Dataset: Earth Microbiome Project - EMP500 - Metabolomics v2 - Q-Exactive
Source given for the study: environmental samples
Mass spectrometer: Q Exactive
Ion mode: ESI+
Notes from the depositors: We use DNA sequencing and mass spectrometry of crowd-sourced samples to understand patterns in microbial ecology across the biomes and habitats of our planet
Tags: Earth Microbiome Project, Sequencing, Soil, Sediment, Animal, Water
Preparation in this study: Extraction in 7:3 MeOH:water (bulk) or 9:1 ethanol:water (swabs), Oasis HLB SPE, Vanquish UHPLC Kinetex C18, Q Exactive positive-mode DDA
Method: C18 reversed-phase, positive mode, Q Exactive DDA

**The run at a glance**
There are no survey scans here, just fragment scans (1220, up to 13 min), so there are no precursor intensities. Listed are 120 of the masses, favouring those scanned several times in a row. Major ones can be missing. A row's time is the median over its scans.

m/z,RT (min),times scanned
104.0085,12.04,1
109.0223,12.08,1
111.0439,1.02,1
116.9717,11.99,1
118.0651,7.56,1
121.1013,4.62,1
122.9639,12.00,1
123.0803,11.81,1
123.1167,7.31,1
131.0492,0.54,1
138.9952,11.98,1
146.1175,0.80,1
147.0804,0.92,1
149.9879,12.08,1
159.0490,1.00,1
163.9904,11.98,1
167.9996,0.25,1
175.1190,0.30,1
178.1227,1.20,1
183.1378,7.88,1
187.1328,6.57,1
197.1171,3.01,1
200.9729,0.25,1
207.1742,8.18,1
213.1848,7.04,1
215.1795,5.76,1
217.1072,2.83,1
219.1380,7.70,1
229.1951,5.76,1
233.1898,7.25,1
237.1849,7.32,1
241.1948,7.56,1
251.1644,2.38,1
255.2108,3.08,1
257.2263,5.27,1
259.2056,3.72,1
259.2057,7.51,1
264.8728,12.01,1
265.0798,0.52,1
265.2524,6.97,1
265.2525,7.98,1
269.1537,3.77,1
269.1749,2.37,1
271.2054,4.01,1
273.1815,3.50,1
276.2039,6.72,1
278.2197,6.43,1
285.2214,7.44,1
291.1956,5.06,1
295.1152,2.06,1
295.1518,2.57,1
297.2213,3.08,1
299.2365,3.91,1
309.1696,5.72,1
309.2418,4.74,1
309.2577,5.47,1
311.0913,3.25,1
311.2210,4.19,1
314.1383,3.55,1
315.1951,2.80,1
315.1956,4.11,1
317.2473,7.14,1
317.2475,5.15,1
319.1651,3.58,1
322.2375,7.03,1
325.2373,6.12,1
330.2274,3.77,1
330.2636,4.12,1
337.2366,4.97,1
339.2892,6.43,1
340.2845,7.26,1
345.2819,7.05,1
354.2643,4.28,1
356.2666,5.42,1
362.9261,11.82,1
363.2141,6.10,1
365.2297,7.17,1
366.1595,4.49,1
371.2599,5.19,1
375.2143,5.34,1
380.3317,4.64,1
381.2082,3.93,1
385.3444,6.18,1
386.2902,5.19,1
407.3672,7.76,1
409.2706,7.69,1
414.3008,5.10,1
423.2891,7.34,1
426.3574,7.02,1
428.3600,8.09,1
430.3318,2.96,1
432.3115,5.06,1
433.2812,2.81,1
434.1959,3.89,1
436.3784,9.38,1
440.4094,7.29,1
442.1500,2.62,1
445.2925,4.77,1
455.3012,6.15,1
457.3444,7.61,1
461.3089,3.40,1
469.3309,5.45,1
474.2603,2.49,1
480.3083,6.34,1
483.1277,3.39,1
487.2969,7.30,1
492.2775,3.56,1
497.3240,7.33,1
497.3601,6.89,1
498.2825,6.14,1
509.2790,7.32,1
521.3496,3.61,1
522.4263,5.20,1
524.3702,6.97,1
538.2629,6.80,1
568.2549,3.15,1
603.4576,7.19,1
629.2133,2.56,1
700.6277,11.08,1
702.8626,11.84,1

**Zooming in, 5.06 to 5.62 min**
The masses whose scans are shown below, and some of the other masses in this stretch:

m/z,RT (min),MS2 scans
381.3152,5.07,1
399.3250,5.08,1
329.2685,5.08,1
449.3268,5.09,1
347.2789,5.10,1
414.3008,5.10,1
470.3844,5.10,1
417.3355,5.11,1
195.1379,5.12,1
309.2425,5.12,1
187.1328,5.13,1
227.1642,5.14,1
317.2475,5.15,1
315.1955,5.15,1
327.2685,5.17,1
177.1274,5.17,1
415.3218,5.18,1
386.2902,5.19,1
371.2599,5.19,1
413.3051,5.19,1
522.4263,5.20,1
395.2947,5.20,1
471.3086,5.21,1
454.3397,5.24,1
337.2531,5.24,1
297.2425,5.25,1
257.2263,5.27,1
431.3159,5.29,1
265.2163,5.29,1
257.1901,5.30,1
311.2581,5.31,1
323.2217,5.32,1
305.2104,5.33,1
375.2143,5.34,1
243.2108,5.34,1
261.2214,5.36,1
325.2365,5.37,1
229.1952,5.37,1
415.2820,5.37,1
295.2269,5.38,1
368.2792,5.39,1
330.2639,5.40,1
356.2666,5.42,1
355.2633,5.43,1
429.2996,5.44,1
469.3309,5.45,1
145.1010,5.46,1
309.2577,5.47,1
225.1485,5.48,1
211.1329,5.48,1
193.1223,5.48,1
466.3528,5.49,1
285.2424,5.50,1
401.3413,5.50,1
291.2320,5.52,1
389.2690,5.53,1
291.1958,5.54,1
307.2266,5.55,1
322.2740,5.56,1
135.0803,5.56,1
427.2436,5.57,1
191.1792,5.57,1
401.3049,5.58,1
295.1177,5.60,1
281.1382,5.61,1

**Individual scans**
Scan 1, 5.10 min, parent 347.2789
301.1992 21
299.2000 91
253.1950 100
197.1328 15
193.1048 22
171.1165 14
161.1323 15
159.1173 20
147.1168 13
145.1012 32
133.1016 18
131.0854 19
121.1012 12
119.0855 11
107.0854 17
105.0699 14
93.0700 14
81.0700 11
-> Ion formula C19H39O5+; adduct and structure open. This scan alone may not settle the call.

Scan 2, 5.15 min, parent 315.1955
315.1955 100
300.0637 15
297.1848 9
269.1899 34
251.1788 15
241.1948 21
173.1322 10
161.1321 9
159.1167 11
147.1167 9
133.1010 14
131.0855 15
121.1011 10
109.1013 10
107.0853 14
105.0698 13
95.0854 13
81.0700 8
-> Level 3: related to the [M+H-H2O]+ ion of a known compound, C=C1CCC2C(C)(C(=O)O)CCCC2(C)C1CCC(=CCO)CO, with -H4 (-4.0313 Da). (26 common, 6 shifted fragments) That gives C20H27O3+. Treat the relationship as a lead only.
Peak formulas, by exact mass:
- 81.0700 C6H9+
- 95.0854 C7H11+
- 105.0698 C8H9+
- 107.0853 C8H11+
- 109.1013 C8H13+
- 131.0855 C10H11+
- 159.1167 C12H15+
- 161.1321 C12H17+
- 173.1322 C13H17+
- 251.1788 C19H23+ (CH2O2 + H2O lost)
- 269.1899 C19H25O+ (CH2O2 lost)
- 297.1848 C20H25O2+ (H2O lost)
- 315.1955 precursor

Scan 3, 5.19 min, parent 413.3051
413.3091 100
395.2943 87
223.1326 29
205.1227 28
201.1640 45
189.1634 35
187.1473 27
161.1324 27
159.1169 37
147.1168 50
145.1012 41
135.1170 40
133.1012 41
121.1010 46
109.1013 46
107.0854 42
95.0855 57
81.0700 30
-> Level 3: related to the [M+H-2H2O]+ ion of Obeticholic acid, CCC1C(O)C2C3CCC(C(C)CCC(=O)O)C3(C)CCC2C2(C)CCC(O)CC12, with +CO (+27.9949 Da). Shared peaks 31, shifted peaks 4. Ion formula C27H41O3+. The scaffold is a hypothesis.
Peak formulas, by exact mass:
- 81.0700 C6H9+
- 95.0855 C7H11+
- 107.0854 C8H11+
- 109.1013 C8H13+
- 145.1012 C11H13+
- 159.1169 C12H15+
- 161.1324 C12H17+
- 187.1473 C14H19+
- 189.1634 C14H21+
- 201.1640 C15H21+
- 205.1227 C13H17O2+
- 223.1326 C13H19O3+
- 413.3091 precursor

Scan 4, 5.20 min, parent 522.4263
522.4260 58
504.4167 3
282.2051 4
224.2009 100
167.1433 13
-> Tentative composition C30H56N3O4+. This ion alone may not settle the call.
Peak formulas, by exact mass:
- 167.1433 C11H19O+
- 224.2009 C14H26NO+
- 522.4260 precursor

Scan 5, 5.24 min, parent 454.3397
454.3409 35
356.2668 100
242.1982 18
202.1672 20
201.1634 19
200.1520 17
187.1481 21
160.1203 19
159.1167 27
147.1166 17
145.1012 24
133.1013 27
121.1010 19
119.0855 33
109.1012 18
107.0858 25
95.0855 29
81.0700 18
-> Ion C30H45O3+, likely [M+H-H2O]+ of C30H46O4; structure open. The selected precursor is its M+1 isotope peak.

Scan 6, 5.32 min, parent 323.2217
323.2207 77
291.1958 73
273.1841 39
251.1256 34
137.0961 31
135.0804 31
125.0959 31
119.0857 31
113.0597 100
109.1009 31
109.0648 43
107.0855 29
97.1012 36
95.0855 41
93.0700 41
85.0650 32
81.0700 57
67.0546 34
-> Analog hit: FA 18:3;O2 | [M+H-H2O]+ | delta +30.0106 | +CH2O. 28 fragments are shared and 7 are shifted. Ion formula C19H31O4+. Treat the relationship as a lead only.
Peak formulas, by exact mass:
- 67.0546 C5H7+
- 81.0700 C6H9+
- 85.0650 C5H9O+
- 93.0700 C7H9+
- 95.0855 C7H11+
- 97.1012 C7H13+
- 107.0855 C8H11+
- 109.0648 C7H9O+
- 109.1009 C8H13+
- 113.0597 C6H9O2+
- 119.0857 C9H11+
- 125.0959 C8H13O+
- 135.0804 C9H11O+
- 137.0961 C9H13O+
- 323.2207 precursor

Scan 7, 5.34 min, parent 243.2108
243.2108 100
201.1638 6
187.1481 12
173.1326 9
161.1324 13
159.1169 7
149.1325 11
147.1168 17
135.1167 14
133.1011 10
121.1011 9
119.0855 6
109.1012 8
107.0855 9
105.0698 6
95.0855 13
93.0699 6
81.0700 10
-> Ion formula C18H27+; adduct and structure open.
Peak formulas, by exact mass:
- 81.0700 C6H9+
- 93.0699 C7H9+
- 95.0855 C7H11+
- 105.0698 C8H9+
- 107.0855 C8H11+
- 109.1012 C8H13+
- 119.0855 C9H11+
- 149.1325 C11H17+ (C7H10 lost)
- 159.1169 C12H15+ (C6H12 lost)
- 161.1324 C12H17+ (C6H10 lost)
- 173.1326 C13H17+ (C5H10 lost)
- 187.1481 C14H19+ (C4H8 lost)
- 201.1638 C15H21+ (C3H6 lost)
- 243.2108 precursor

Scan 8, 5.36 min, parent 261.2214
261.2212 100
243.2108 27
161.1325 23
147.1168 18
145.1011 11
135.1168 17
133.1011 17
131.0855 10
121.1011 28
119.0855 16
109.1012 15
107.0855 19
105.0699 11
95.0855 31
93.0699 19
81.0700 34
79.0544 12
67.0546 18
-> Ion formula C18H29O+; adduct and structure open. Class: Fatty Acyls.
Peak formulas, by exact mass:
- 67.0546 C5H7+
- 79.0544 C6H7+
- 81.0700 C6H9+
- 93.0699 C7H9+
- 95.0855 C7H11+
- 105.0699 C8H9+
- 107.0855 C8H11+
- 109.1012 C8H13+
- 119.0855 C9H11+
- 131.0855 C10H11+
- 145.1011 C11H13+
- 161.1325 C12H17+
- 243.2108 C18H27+ (H2O lost)
- 261.2212 precursor

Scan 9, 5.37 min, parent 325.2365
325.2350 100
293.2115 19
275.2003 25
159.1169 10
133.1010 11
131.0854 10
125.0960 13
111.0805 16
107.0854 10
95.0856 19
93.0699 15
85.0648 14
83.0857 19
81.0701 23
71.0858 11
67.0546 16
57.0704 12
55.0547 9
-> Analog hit: FA 18:2;O3 | [M+H-H2O]+ | delta +14.0157 | +CH2. 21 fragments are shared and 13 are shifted. That gives C19H33O4+. Treat the relationship as a lead only.
Peak formulas, by exact mass:
- 55.0547 C4H7+
- 67.0546 C5H7+
- 81.0701 C6H9+
- 83.0857 C6H11+
- 93.0699 C7H9+
- 95.0856 C7H11+
- 107.0854 C8H11+
- 111.0805 C7H11O+
- 125.0960 C8H13O+
- 131.0854 C10H11+
- 159.1169 C12H15+
- 275.2003 C18H27O2+
- 293.2115 C18H29O3+ (CH4O lost)
- 325.2350 precursor

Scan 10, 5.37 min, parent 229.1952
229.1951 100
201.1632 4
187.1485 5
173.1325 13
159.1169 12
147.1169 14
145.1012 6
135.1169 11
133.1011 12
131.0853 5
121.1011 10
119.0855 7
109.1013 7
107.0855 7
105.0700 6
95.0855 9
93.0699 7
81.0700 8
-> Ion formula C17H25+; adduct and structure open.
Peak formulas, by exact mass:
- 81.0700 C6H9+
- 93.0699 C7H9+
- 95.0855 C7H11+
- 105.0700 C8H9+
- 107.0855 C8H11+
- 109.1013 C8H13+
- 119.0855 C9H11+
- 131.0853 C10H11+ (C7H14 lost)
- 145.1012 C11H13+ (C6H12 lost)
- 159.1169 C12H15+ (C5H10 lost)
- 173.1325 C13H17+ (C4H8 lost)
- 187.1485 C14H19+ (C3H6 lost)
- 201.1632 C15H21+ (C2H4 lost)
- 229.1951 precursor

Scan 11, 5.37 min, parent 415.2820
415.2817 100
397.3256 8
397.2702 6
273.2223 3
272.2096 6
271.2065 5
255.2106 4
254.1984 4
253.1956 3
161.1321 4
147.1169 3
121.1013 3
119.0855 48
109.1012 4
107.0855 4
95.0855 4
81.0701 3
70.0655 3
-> Ion C24H40NaO4+, likely [M+Na]+ of C24H40O4; structure open. Class: Steroids and steroid derivatives.
Peak formulas, by exact mass:
- 81.0701 C6H9+
- 95.0855 C7H11+
- 107.0855 C8H11+
- 109.1012 C8H13+
- 119.0855 C9H11+
- 161.1321 C12H17+
- 255.2106 C19H27+
- 271.2065 C19H27O+
- 273.2223 C19H29O+
- 397.2702 C24H38NaO3+ (H2O lost)
- 415.2817 precursor
Structure candidates for C24H40O4 [M+Na]+, most likely first:
- CC(=O)C1C(C(CO)CO)CC2C3CCC4CC(O)CCC4(C)C3CCC21C: 0.08
- CC(CCC(=O)O)C1CCC2C3CCC4CC(O)CCC4(C)C3C(O)CC12C: 0.05
- Deoxycholic acid, CC(CCC(=O)O)C1CCC2C3CCC4CC(O)CCC4(C)C3CC(O)C12C: 0.03
- ChenoDeoxyCholic acid, CC(CCC(=O)O)C1CCC2C3C(O)CC4CC(O)CCC4(C)C3CCC12C: 0.03
- something else: 0.81

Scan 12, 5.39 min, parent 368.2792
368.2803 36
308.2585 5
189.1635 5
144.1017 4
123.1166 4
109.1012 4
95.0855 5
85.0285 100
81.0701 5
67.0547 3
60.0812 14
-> acylcarnitine; CAR 14:2; C21H37NO4; [M+H]+. The chain is known only by its carbons and double bonds.
Peak formulas, by exact mass:
- 60.0812 C3H10N+
- 81.0701 C6H9+
- 85.0285 C4H5O2+
- 95.0855 C7H11+
- 109.1012 C8H13+
- 189.1635 C14H21+
- 308.2585 C19H34NO2+ (C2H4O2 lost)
- 368.2803 precursor

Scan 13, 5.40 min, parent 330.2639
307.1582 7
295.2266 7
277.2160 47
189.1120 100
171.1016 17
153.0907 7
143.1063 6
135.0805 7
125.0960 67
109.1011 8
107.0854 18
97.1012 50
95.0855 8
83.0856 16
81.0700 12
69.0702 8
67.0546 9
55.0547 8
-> Ion formula C18H36NO4+; adduct and structure open. Class: Fatty Acyls.
Peak formulas, by exact mass:
- 55.0547 C4H7+
- 67.0546 C5H7+
- 69.0702 C5H9+
- 81.0700 C6H9+
- 83.0856 C6H11+
- 95.0855 C7H11+
- 97.1012 C7H13+
- 107.0854 C8H11+
- 109.1011 C8H13+
- 125.0960 C8H13O+
- 135.0805 C9H11O+
- 143.1063 C8H15O2+
- 153.0907 C9H13O2+
- 171.1016 C9H15O3+
- 189.1120 C9H17O4+
- 277.2160 C18H29O2+ (2 H2O + NH3 lost)
- 295.2266 C18H31O3+ (H2O + NH3 lost)

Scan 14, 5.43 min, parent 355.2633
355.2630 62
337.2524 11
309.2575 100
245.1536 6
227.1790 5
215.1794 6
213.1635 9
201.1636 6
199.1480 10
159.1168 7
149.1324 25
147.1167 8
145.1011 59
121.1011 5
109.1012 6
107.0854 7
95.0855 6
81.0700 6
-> Ion formula C24H35O2+; adduct and structure open.
Peak formulas, by exact mass:
- 81.0700 C6H9+
- 95.0855 C7H11+
- 107.0854 C8H11+
- 109.1012 C8H13+
- 145.1011 C11H13+
- 149.1324 C11H17+
- 159.1168 C12H15+
- 199.1480 C15H19+
- 201.1636 C15H21+
- 213.1635 C16H21+
- 215.1794 C16H23+
- 227.1790 C17H23+
- 245.1536 C16H21O2+
- 309.2575 C23H33+ (CH2O2 lost)
- 337.2524 C24H33O+ (H2O lost)
- 355.2630 precursor

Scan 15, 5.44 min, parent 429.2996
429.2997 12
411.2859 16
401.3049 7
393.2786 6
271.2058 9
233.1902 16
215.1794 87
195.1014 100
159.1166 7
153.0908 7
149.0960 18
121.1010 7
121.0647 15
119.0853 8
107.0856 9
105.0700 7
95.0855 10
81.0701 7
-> Ion formula C27H41O4+; adduct and structure open.
Peak formulas, by exact mass:
- 81.0701 C6H9+
- 95.0855 C7H11+
- 105.0700 C8H9+
- 107.0856 C8H11+
- 119.0853 C9H11+
- 121.0647 C8H9O+
- 149.0960 C10H13O+
- 153.0908 C9H13O2+
- 159.1166 C12H15+
- 195.1014 C11H15O3+
- 215.1794 C16H23+
- 233.1902 C16H25O+
- 271.2058 C19H27O+
- 393.2786 C27H37O2+ (2 H2O lost)
- 401.3049 C26H41O3+ (CO lost)
- 429.2997 precursor

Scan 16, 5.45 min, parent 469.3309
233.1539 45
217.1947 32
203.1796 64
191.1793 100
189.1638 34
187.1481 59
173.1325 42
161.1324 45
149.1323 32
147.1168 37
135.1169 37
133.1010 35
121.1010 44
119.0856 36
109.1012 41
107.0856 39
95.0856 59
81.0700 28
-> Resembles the [M+H-H2O]+ spectrum of 3-O-acetyl-11-hydroxy-beta-boswellic acid (CC(=O)OC1CCC2(C)C(CCC3(C)C2C(O)C=C2C4C(C)C(C)CCC4(C)CCC23C)C1(C)C(=O)O, m/z 497.3625); the precursor differs by -C2H4. (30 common, 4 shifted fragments) That gives C30H45O4+. The formula is firmer than the structure.
Peak formulas, by exact mass:
- 81.0700 C6H9+
- 95.0856 C7H11+
- 107.0856 C8H11+
- 109.1012 C8H13+
- 119.0856 C9H11+
- 149.1323 C11H17+
- 161.1324 C12H17+
- 173.1325 C13H17+
- 187.1481 C14H19+
- 189.1638 C14H21+
- 191.1793 C14H23+
- 203.1796 C15H23+
- 217.1947 C16H25+
- 233.1539 C15H21O2+

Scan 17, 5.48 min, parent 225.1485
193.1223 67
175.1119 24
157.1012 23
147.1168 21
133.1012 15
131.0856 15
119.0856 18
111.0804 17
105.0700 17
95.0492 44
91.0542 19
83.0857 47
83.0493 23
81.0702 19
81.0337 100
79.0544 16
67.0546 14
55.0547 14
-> Ion C13H21O3+, likely [M+H]+ of C13H20O3; structure open.
Peak formulas, by exact mass:
- 55.0547 C4H7+
- 67.0546 C5H7+
- 79.0544 C6H7+
- 81.0337 C5H5O+
- 81.0702 C6H9+
- 83.0493 C5H7O+
- 83.0857 C6H11+
- 91.0542 C7H7+
- 95.0492 C6H7O+
- 105.0700 C8H9+
- 111.0804 C7H11O+
- 119.0856 C9H11+
- 131.0856 C10H11+
- 157.1012 C12H13+
- 175.1119 C12H15O+
- 193.1223 C12H17O2+ (CH4O lost)
Structure candidates for C13H20O3 [M+H]+, most likely first:
- methyl 8-(furan-2-yl)octanoate, COC(=O)CCCCCCCc1ccco1: 0.20
- something else: 0.80

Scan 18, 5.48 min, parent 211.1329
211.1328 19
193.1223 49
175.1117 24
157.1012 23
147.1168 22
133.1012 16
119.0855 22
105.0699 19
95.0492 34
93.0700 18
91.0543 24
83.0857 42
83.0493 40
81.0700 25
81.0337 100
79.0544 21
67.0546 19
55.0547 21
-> Ion formula C12H19O3+; adduct and structure open.
Peak formulas, by exact mass:
- 55.0547 C4H7+
- 67.0546 C5H7+
- 79.0544 C6H7+
- 81.0337 C5H5O+
- 81.0700 C6H9+
- 83.0493 C5H7O+
- 83.0857 C6H11+
- 91.0543 C7H7+
- 93.0700 C7H9+
- 95.0492 C6H7O+
- 105.0699 C8H9+
- 119.0855 C9H11+ (C3H8O3 lost)
- 157.1012 C12H13+ (3 H2O lost)
- 175.1117 C12H15O+ (2 H2O lost)
- 193.1223 C12H17O2+ (H2O lost)
- 211.1328 precursor

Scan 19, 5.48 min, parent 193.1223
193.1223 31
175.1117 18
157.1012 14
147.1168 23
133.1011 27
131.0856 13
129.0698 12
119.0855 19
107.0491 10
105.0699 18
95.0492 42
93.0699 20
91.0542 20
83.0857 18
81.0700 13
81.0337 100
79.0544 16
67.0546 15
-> Ion formula C12H17O2+; adduct and structure open. Possibly formed in the source.
Peak formulas, by exact mass:
- 67.0546 C5H7+
- 79.0544 C6H7+
- 81.0337 C5H5O+
- 81.0700 C6H9+
- 83.0857 C6H11+
- 91.0542 C7H7+
- 93.0699 C7H9+
- 95.0492 C6H7O+ (C6H10O lost)
- 105.0699 C8H9+ (C4H8O2 lost)
- 107.0491 C7H7O+ (C5H10O lost)
- 119.0855 C9H11+ (C3H6O2 lost)
- 129.0698 C10H9+
- 131.0856 C10H11+ (C2H6O2 lost)
- 157.1012 C12H13+ (2 H2O lost)
- 175.1117 C12H15O+ (H2O lost)
- 193.1223 precursor

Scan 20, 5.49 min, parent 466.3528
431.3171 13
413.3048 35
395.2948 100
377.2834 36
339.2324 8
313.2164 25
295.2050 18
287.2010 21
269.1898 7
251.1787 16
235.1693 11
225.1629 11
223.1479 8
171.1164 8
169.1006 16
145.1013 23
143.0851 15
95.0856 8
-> Ion C27H48NO5+, likely [M+NH4]+ of C27H44O5; structure open. Class: Steroids and steroid derivatives.
Peak formulas, by exact mass:
- 95.0856 C7H11+
- 143.0851 C11H11+
- 145.1013 C11H13+
- 169.1006 C13H13+
- 171.1164 C13H15+
- 223.1479 C17H19+
- 225.1629 C17H21+
- 235.1693 C15H23O2+
- 251.1787 C19H23+
- 377.2834 C27H37O+
- 395.2948 C27H39O2+
- 413.3048 C27H41O3+ (2 H2O + NH3 lost)
- 431.3171 C27H43O4+ (H2O + NH3 lost)
Structure candidates for C27H44O5 [M+NH4]+, most likely first:
- 3alpha,12alpha-Dihydroxy-7-oxo-5beta-cholestan-26-oic acid, CC(CCCC(C)C1CCC2C3C(=O)CC4CC(O)CCC4(C)C3CC(O)C12C)C(=O)O: 0.15
- CC1(C)CCC(C(C)(O)C2CCC3(O)C4=CCC5CC(O)C(O)CC5(C)C4CCC23C)O1: 0.04
- something else: 0.81

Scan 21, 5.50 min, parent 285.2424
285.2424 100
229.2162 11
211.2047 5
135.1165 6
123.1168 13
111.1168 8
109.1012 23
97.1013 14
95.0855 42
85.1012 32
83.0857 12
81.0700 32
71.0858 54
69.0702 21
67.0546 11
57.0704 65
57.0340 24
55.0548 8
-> Ion formula C17H33O3+; adduct and structure open. Class: Glycerolipids.
Peak formulas, by exact mass:
- 55.0548 C4H7+
- 57.0340 C3H5O+
- 57.0704 C4H9+
- 67.0546 C5H7+
- 69.0702 C5H9+
- 71.0858 C5H11+
- 81.0700 C6H9+
- 83.0857 C6H11+
- 85.1012 C6H13+
- 95.0855 C7H11+
- 97.1013 C7H13+
- 109.1012 C8H13+
- 111.1168 C8H15+
- 123.1168 C9H15+
- 211.2047 C14H27O+ (C3H6O2 lost)
- 229.2162 C14H29O2+ (C3H4O lost)
- 285.2424 precursor

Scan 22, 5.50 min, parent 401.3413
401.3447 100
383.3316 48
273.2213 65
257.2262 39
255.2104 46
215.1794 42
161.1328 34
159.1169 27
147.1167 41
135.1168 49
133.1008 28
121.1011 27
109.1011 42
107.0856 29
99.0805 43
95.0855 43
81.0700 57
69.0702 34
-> Tentative: 24-oxocholesterol (LMST01010133) (C27H44O2, [M+H]+), CC(C)C(=O)CCC(C)C1CCC2C3CC=C4CC(O)CCC4(C)C3CCC12C, or a close isomer. Class: Lipids and lipid-like molecules / Steroids and steroid derivatives.
Peak formulas, by exact mass:
- 69.0702 C5H9+
- 81.0700 C6H9+
- 95.0855 C7H11+
- 107.0856 C8H11+
- 109.1011 C8H13+
- 159.1169 C12H15+
- 161.1328 C12H17+
- 215.1794 C16H23+
- 255.2104 C19H27+
- 273.2213 C19H29O+
- 383.3316 C27H43O+ (H2O lost)
- 401.3447 precursor

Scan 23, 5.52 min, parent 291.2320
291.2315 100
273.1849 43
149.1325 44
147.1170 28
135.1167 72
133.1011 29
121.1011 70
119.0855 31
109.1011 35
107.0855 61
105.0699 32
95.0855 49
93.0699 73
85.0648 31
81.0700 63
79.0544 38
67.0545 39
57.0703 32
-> Ion formula C19H31O2+; adduct and structure open.
Peak formulas, by exact mass:
- 57.0703 C4H9+
- 67.0545 C5H7+
- 79.0544 C6H7+
- 81.0700 C6H9+
- 85.0648 C5H9O+
- 93.0699 C7H9+
- 95.0855 C7H11+
- 105.0699 C8H9+
- 107.0855 C8H11+
- 109.1011 C8H13+
- 119.0855 C9H11+
- 149.1325 C11H17+
- 291.2315 precursor

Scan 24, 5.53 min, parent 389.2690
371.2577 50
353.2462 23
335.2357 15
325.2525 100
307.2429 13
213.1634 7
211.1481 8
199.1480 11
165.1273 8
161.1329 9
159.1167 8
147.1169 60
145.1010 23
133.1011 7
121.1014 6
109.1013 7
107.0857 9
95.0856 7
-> Ion C24H37O4+, likely [M+H]+ of C24H36O4; structure open. Class: Steroids and steroid derivatives.
Peak formulas, by exact mass:
- 95.0856 C7H11+
- 107.0857 C8H11+
- 109.1013 C8H13+
- 145.1010 C11H13+
- 159.1167 C12H15+
- 161.1329 C12H17+
- 165.1273 C11H17O+
- 199.1480 C15H19+
- 211.1481 C16H19+
- 213.1634 C16H21+
- 307.2429 C23H31+
- 325.2525 C23H33O+ (CH2O2 + H2O lost)
- 335.2357 C24H31O+ (3 H2O lost)
- 353.2462 C24H33O2+ (2 H2O lost)
- 371.2577 C24H35O3+ (H2O lost)
Structure candidates for C24H36O4 [M+H]+, most likely first:
- 3,12-Diketocholanic acid, CC(CCC(=O)O)C1CCC2C3CCC4CC(=O)CCC4(C)C3CC(=O)C12C: 0.48
- 7,12-Dioxo-5beta-cholan-24-oic acid, CC(CCC(=O)O)C1CCC2C3C(=O)CC4CCCCC4(C)C3CC(=O)C12C: 0.04
- CC(CCC(=O)O)C1CCC2C3CCC4CCCC(=O)C4(C)C3CC(=O)C12C: 0.04
- 3,7-Diketocholanic acid, CC(CCC(=O)O)C1CCC2C3C(=O)CC4CC(=O)CCC4(C)C3CCC12C: 0.03
- something else: 0.41

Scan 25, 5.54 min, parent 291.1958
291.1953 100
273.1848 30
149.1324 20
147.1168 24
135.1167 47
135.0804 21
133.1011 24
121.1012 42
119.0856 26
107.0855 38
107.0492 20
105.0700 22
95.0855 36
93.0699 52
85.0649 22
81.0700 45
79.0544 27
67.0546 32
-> Level 3: related to FA 18:4, with +O -H2 (+13.9793 Da). (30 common, 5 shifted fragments) Likely C18H26O3, observed as [M+H]+. Probably CH2 oxidized to a carbonyl; the site is not known. The formula is firmer than the structure.
Peak formulas, by exact mass:
- 67.0546 C5H7+
- 79.0544 C6H7+
- 81.0700 C6H9+
- 85.0649 C5H9O+
- 93.0699 C7H9+
- 95.0855 C7H11+
- 105.0700 C8H9+
- 107.0492 C7H7O+
- 107.0855 C8H11+
- 119.0856 C9H11+
- 135.0804 C9H11O+
- 149.1324 C11H17+
- 273.1848 C18H25O2+ (H2O lost)
- 291.1953 precursor

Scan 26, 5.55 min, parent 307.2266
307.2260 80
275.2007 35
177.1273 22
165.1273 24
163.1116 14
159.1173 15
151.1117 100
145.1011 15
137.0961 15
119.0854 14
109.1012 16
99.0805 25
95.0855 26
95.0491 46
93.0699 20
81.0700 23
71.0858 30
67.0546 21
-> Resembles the [M+H-H2O]+ spectrum of FA 18:3;O2 (m/z 293.2111); the precursor differs by +CH2. 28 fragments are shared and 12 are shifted. Ion formula C19H31O3+. Most simply one more CH2 (methylated form or homolog), position undetermined. The link is tentative.
Peak formulas, by exact mass:
- 67.0546 C5H7+
- 71.0858 C5H11+
- 81.0700 C6H9+
- 93.0699 C7H9+
- 95.0491 C6H7O+
- 95.0855 C7H11+
- 99.0805 C6H11O+
- 109.1012 C8H13+
- 119.0854 C9H11+
- 137.0961 C9H13O+
- 145.1011 C11H13+
- 151.1117 C10H15O+
- 159.1173 C12H15+
- 163.1116 C11H15O+
- 165.1273 C11H17O+
- 177.1273 C12H17O+
- 275.2007 C18H27O2+ (CH4O lost)
- 307.2260 precursor

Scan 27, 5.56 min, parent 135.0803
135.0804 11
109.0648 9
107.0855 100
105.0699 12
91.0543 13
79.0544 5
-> Ion formula C9H11O+; adduct and structure open. Class: Benzene and substituted derivatives.
Peak formulas, by exact mass:
- 79.0544 C6H7+ (C3H4O lost)
- 91.0543 C7H7+ (C2H4O lost)
- 105.0699 C8H9+ (CH2O lost)
- 107.0855 C8H11+ (CO lost)
- 109.0648 C7H9O+ (C2H2 lost)
- 135.0804 precursor

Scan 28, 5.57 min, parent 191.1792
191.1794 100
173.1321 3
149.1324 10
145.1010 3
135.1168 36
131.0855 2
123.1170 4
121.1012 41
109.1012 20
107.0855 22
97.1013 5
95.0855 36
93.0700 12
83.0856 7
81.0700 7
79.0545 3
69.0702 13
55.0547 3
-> Ion formula C14H23+; adduct and structure open.
Peak formulas, by exact mass:
- 55.0547 C4H7+
- 69.0702 C5H9+
- 79.0545 C6H7+
- 81.0700 C6H9+
- 83.0856 C6H11+
- 93.0700 C7H9+ (C7H14 lost)
- 95.0855 C7H11+ (C7H12 lost)
- 97.1013 C7H13+ (C7H10 lost)
- 107.0855 C8H11+ (C6H12 lost)
- 109.1012 C8H13+ (C6H10 lost)
- 123.1170 C9H15+ (C5H8 lost)
- 149.1324 C11H17+ (C3H6 lost)
- 191.1794 precursor

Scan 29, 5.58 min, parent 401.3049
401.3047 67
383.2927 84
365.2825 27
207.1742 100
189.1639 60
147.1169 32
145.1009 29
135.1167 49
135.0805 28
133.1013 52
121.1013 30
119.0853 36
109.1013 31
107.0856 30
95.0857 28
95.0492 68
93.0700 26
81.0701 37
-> Ion formula C26H41O3+; adduct and structure open.
Peak formulas, by exact mass:
- 81.0701 C6H9+
- 93.0700 C7H9+
- 95.0492 C6H7O+
- 95.0857 C7H11+
- 107.0856 C8H11+
- 109.1013 C8H13+
- 119.0853 C9H11+
- 135.0805 C9H11O+
- 145.1009 C11H13+
- 189.1639 C14H21+
- 207.1742 C14H23O+
- 365.2825 C26H37O+ (2 H2O lost)
- 401.3047 precursor

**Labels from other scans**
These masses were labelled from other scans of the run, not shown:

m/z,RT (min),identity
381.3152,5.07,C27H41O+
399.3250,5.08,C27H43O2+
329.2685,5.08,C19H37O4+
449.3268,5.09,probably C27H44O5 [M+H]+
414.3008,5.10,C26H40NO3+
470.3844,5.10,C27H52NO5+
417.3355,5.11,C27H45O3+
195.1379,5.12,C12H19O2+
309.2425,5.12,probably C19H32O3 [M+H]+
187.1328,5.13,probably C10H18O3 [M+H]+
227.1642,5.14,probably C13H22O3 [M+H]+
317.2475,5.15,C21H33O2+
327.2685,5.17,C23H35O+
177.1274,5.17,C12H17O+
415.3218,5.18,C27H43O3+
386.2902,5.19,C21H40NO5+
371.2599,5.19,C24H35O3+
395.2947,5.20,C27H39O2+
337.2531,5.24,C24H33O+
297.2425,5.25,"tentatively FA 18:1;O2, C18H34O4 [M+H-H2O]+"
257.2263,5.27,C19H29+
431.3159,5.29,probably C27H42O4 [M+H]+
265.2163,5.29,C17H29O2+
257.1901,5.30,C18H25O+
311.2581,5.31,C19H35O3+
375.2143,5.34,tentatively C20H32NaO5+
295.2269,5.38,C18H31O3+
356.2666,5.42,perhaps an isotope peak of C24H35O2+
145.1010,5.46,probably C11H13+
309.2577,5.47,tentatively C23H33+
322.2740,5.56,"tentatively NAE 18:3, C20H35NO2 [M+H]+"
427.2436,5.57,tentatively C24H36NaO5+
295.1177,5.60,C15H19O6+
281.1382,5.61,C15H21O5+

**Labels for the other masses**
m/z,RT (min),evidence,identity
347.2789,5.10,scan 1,probably C19H39O5+
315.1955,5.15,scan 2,C20H27O3+
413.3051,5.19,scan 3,C27H41O3+
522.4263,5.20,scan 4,tentatively C30H56N3O4+
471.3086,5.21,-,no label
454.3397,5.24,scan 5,perhaps an isotope peak of C30H45O3+
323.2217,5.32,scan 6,C19H31O4+
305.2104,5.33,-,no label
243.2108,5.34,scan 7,C18H27+
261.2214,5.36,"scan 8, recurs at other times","C18H29O+ (perhaps background, or a peak's tail)"
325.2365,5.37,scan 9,C19H33O4+
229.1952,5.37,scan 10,C17H25+
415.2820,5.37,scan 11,probably C24H40O4 [M+Na]+
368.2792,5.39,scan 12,"CAR 14:2, C21H37NO4 [M+H]+"
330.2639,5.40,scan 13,C18H36NO4+
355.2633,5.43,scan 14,C24H35O2+
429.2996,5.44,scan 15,C27H41O4+
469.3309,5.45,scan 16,C30H45O4+
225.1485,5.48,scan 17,probably C13H20O3 [M+H]+
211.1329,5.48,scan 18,C12H19O3+
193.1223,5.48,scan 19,C12H17O2+
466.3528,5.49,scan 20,probably C27H44O5 [M+NH4]+
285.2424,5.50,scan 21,C17H33O3+
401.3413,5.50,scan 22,"tentatively 24-oxocholesterol (LMST01010133) or an isomer, C27H44O2 [M+H]+"
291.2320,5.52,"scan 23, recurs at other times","C19H31O2+ (perhaps background, or a peak's tail)"
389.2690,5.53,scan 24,probably C24H36O4 [M+H]+
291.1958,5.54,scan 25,probably C18H26O3 [M+H]+
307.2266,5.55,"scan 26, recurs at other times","C19H31O3+ (perhaps background, or a peak's tail)"
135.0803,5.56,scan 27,C9H11O+
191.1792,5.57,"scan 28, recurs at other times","C14H23+ (perhaps background, or a peak's tail)"
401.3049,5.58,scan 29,C26H41O3+